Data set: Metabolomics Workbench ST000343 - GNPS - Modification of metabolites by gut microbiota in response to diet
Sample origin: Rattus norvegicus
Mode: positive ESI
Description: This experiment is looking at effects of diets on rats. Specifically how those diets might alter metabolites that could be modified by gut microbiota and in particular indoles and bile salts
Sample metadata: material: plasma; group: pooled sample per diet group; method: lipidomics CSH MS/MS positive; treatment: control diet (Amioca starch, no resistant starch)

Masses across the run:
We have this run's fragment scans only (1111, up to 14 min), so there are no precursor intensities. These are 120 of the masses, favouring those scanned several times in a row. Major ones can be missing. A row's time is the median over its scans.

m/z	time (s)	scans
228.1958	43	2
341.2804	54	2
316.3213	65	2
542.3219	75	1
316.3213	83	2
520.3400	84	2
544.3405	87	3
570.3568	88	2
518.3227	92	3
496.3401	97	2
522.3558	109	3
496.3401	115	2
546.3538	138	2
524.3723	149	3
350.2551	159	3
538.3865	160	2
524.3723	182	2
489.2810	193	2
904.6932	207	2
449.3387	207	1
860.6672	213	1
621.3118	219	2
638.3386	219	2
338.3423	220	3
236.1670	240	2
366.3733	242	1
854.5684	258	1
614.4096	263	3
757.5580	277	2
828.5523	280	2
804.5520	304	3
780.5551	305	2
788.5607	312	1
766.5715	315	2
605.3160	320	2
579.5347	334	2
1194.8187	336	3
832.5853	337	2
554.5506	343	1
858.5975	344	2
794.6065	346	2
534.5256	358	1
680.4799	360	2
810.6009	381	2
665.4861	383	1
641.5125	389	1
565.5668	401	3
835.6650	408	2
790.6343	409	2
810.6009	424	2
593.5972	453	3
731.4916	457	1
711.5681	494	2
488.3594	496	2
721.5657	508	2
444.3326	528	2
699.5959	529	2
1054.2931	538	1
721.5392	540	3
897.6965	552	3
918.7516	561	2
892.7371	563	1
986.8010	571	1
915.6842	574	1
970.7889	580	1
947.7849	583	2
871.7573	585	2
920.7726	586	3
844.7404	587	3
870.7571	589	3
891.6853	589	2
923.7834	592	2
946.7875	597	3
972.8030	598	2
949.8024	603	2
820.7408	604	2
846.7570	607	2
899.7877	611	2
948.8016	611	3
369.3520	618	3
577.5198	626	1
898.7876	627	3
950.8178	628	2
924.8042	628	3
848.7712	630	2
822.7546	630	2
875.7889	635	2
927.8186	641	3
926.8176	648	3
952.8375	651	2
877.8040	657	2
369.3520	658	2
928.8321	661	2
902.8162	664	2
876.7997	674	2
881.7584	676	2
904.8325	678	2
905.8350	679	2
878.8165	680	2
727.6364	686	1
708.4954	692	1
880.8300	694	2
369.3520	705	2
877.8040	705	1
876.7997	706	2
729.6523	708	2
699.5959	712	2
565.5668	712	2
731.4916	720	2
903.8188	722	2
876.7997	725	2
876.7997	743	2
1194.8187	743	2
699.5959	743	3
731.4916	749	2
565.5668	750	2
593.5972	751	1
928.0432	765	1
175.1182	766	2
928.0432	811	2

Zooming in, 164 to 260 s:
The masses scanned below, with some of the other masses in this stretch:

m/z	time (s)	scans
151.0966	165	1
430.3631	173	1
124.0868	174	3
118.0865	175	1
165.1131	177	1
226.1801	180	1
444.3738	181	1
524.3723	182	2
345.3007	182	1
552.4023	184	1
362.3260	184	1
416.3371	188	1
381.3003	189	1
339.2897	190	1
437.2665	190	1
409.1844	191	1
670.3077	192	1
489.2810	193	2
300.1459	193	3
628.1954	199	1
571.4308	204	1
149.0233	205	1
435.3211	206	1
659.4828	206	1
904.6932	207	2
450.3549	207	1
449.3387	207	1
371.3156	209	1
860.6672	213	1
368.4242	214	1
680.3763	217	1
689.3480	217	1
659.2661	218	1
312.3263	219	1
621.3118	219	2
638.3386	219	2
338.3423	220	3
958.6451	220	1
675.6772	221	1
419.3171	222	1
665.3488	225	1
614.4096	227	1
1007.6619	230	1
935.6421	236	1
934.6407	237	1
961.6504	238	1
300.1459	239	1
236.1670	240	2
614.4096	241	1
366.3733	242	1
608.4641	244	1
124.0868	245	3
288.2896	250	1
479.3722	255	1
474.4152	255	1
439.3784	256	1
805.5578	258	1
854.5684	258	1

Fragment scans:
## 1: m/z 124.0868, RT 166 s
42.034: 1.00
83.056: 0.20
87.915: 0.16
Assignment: Ion C6H10N3+, likely [M+H]+ of C6H9N3; structure open.
Possible structures for C6H9N3 [M+H]+ (probability):
- 3,3'-Iminobispropanenitrile, N#CCCNCCC#N, p=0.41
- 2,5-dimethylpyrimidin-4-amine, Cc1ncc(C)c(N)n1, p=0.20
- not listed, p=0.39

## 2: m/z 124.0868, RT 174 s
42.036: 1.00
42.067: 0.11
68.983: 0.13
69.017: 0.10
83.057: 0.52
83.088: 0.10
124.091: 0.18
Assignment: The ion is C6H10N3+. A better scan would help confirm this. Some main peaks are unassigned, so the spectrum may be mixed.

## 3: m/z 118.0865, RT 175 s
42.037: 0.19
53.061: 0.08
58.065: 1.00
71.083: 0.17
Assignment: The ion is C5H12NO2+.

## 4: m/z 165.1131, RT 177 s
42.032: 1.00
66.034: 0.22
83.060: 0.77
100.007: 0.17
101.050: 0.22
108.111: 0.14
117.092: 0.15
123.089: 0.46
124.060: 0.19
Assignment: Tentative composition C8H13N4+. This ion alone may not settle the call.

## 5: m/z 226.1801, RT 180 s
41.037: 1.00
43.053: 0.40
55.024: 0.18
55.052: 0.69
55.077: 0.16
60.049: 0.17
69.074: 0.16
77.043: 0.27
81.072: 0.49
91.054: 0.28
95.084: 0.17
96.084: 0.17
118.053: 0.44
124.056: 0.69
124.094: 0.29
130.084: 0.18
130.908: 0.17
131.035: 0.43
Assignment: Tentative composition C13H24NO2+. Some main peaks are unassigned, so the spectrum may be mixed.

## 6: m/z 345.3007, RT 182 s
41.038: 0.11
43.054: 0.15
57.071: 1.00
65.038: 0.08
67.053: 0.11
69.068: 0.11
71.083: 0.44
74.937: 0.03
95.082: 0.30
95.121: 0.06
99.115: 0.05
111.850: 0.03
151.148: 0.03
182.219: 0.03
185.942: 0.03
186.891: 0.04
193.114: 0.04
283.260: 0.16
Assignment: Tentatively the lipid MG 17:0 (C20H40O4, [M+H]+).

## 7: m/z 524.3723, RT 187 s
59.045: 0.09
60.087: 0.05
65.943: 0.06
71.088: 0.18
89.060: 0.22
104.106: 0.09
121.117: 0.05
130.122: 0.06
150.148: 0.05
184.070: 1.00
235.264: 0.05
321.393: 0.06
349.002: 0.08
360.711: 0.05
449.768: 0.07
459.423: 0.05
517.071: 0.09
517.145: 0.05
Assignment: The ion is C26H55NO7P+.

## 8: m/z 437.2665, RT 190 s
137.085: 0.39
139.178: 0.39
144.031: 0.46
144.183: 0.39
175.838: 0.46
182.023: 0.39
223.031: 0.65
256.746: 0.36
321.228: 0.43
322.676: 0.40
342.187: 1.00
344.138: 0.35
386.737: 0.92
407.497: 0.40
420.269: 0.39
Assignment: Tentative composition C23H42KO5+. This ion alone may not settle the call. Some main peaks are unassigned, so the spectrum may be mixed.

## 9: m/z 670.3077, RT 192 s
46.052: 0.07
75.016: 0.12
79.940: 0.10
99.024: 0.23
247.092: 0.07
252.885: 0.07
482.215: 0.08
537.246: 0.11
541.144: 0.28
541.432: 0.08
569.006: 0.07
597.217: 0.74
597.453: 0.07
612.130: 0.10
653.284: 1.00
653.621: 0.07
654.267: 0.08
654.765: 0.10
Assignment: Candidate ion formulas, none certain: C36H43F3N3O6+, score 0.27.

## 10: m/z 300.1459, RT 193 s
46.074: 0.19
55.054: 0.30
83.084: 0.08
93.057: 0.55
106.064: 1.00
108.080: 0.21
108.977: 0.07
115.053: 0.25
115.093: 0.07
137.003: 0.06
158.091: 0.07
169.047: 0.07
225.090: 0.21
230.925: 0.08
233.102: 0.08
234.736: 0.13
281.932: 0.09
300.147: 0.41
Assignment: Small ions: 115.053 C9H7+, 55.054 C4H7+.

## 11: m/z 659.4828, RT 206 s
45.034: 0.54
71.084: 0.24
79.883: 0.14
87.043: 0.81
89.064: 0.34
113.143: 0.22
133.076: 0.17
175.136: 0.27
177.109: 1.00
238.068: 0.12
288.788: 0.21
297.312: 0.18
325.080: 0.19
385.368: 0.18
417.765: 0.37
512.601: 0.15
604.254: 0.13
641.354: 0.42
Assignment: Small ions: 133.076 C8H9N2+, 87.043 C4H7O2+, 45.034 C2H5O+.

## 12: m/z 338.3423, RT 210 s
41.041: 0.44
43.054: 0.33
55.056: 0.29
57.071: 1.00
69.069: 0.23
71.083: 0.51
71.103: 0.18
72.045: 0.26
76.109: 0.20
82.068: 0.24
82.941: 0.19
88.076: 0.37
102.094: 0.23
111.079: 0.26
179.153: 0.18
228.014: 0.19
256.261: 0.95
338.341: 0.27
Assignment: Tentative composition C22H44NO+. A better scan would help confirm this. Some main peaks are unassigned, so the spectrum may be mixed.

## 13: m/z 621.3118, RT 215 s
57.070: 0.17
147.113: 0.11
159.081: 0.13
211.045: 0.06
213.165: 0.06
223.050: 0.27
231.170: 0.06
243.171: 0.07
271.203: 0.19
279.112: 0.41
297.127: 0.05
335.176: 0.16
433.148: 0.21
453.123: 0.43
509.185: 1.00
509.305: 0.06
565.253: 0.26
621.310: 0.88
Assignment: Ion C33H51O7P2+, likely [M+H]+ of C33H50O7P2; structure open. Likely class: Benzene and substituted derivatives.

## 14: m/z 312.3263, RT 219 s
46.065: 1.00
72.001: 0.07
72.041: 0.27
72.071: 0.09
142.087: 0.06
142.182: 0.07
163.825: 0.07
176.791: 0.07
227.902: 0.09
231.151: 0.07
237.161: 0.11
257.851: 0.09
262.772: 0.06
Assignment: Small ions: 46.065 C2H8N+. Candidate ion formulas, none certain: C20H42NO+, score 0.12.

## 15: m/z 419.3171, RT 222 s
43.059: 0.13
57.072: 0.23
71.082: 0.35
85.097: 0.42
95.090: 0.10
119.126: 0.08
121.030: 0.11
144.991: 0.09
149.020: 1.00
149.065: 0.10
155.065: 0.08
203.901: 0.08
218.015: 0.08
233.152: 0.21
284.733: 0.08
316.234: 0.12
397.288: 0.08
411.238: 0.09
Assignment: Tentative composition C26H43O4+. A better scan would help confirm this. Some main peaks are unassigned, so the spectrum may be mixed.

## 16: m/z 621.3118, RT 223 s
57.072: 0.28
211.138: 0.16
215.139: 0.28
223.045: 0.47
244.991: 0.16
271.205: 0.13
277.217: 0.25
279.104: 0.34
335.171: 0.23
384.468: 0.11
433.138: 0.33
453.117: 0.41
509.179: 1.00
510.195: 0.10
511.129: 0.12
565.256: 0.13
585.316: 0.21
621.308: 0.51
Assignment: The ion is C33H51O7P2+. A better scan would help confirm this.

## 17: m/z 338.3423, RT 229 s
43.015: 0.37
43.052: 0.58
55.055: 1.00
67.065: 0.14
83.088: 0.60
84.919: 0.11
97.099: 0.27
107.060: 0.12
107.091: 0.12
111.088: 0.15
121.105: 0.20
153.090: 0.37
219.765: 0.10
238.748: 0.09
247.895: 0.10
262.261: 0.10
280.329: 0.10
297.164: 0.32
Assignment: The ion is C22H44NO+. A better scan would help confirm this. Some main peaks are unassigned, so the spectrum may be mixed.

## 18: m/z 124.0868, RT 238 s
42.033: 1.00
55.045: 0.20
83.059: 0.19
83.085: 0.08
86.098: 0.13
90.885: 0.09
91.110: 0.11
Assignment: Tentatively 3,3'-Iminobispropanenitrile, N#CCCNCCC#N (C6H9N3, [M+H]+). Likely class: Organonitrogen compounds.
Possible structures for C6H9N3 [M+H]+ (probability):
- 3,3'-Iminobispropanenitrile, N#CCCNCCC#N, p=0.66
- 2,5-dimethylpyrimidin-4-amine, Cc1ncc(C)c(N)n1, p=0.04
- not listed, p=0.30

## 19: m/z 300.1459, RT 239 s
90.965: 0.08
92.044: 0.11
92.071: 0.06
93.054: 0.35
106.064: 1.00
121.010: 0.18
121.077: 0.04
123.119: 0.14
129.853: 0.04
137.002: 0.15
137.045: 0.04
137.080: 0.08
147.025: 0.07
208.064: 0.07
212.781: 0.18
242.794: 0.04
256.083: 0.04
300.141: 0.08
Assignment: Small ions: 93.054 C3H9O3+, 92.071 C3H10NO2+.

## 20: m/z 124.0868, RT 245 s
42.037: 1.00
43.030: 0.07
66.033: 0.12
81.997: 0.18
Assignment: Ion C6H10N3+, likely [M+H]+ of C6H9N3; structure open. Some main peaks are unassigned, so the spectrum may be mixed.

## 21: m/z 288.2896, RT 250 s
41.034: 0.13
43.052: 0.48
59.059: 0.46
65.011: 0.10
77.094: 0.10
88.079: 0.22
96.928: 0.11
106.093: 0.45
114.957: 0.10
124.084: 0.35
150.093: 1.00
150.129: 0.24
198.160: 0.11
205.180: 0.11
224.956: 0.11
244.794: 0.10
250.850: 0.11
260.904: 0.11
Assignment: Tentative composition C17H38NO2+. Some main peaks are unassigned, so the spectrum may be mixed.

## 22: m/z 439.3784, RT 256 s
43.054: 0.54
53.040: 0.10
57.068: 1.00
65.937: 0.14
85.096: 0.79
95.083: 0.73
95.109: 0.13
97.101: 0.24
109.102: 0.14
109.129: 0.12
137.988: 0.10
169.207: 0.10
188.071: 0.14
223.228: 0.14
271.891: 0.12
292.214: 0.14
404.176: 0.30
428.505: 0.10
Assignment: Small ions: 97.101 C7H13+, 43.054 C3H7+.

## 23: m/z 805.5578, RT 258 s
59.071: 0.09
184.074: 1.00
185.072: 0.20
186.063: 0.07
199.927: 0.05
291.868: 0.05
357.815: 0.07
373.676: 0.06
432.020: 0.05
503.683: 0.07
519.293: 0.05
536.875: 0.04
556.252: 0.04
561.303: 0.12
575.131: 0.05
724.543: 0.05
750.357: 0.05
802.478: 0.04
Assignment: Tentative composition C46H79NO8P+. The selected precursor is its M+1 isotope peak.

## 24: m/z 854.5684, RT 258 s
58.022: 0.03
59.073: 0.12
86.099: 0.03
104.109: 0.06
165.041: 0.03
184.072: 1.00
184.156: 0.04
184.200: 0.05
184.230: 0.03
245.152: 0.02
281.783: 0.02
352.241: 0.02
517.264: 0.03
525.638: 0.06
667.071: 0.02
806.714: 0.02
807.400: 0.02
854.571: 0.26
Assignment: PC 42:10, C50H80NO8P, [M+H]+; phosphatidylcholine by its class-specific fragments.

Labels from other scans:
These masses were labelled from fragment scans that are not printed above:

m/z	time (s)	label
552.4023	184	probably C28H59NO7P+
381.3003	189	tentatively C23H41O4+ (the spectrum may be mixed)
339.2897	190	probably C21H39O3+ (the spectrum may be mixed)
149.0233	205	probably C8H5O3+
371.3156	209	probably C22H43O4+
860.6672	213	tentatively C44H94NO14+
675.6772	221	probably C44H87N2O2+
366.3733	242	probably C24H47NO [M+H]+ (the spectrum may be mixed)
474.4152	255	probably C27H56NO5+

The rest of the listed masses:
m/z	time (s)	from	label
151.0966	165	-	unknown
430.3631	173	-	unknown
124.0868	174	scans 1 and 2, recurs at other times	probably C6H9N3 [M+H]+ (perhaps background, or a peak's tail)
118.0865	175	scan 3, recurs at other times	C5H12NO2+ (perhaps background, or a peak's tail)
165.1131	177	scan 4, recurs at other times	tentatively C8H13N4+ (perhaps background, or a peak's tail)
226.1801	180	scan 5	tentatively C13H24NO2+ (the spectrum may be mixed)
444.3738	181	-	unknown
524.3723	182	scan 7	probably C26H55NO7P+
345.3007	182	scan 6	tentatively MG 17:0, C20H40O4 [M+H]+
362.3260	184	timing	probably [M+NH4]+ of the molecule that gives 345.3007 (tentatively MG 17:0)
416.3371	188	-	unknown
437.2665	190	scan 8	tentatively C23H42KO5+ (the spectrum may be mixed)
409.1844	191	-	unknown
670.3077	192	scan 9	unknown
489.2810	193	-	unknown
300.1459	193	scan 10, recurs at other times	unknown (perhaps background, or a peak's tail)
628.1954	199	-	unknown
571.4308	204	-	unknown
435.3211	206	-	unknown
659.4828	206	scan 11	unknown
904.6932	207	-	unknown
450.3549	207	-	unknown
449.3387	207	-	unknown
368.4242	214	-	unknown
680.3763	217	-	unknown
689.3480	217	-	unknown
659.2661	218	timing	probably [M+K]+ of the molecule that gives 621.3118 (C33H50O7P2)
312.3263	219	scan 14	unknown
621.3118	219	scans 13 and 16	probably C33H50O7P2 [M+H]+
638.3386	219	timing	probably [M+NH4]+ of the molecule that gives 621.3118 (C33H50O7P2)
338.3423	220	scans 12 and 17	tentatively C22H44NO+ (the spectrum may be mixed)
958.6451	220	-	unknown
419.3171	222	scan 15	tentatively C26H43O4+ (the spectrum may be mixed)
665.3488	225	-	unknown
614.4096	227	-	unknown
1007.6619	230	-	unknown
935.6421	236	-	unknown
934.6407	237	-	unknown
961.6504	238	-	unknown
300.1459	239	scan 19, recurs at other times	unknown (perhaps background, or a peak's tail)
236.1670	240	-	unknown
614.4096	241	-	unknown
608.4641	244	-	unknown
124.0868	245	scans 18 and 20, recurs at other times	tentatively 3,3'-Iminobispropanenitrile, C6H9N3 [M+H]+ (perhaps background, or a peak's tail)
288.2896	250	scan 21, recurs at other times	tentatively C17H38NO2+ (the spectrum may be mixed) (perhaps background, or a peak's tail)
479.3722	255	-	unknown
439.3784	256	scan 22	unknown
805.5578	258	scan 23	perhaps an isotope peak of C46H79NO8P+
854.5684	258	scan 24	PC 42:10, C50H80NO8P [M+H]+

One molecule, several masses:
- At 182 s, 2 masses probably come from one molecule, tentatively MG 17:0 (C20H40O4): 345.3007 [M+H]+ and 362.3260 [M+NH4]+.
- At 219 s, 3 masses probably come from one molecule, C33H50O7P2: 621.3118 [M+H]+, 638.3386 [M+NH4]+ and 659.2661 [M+K]+.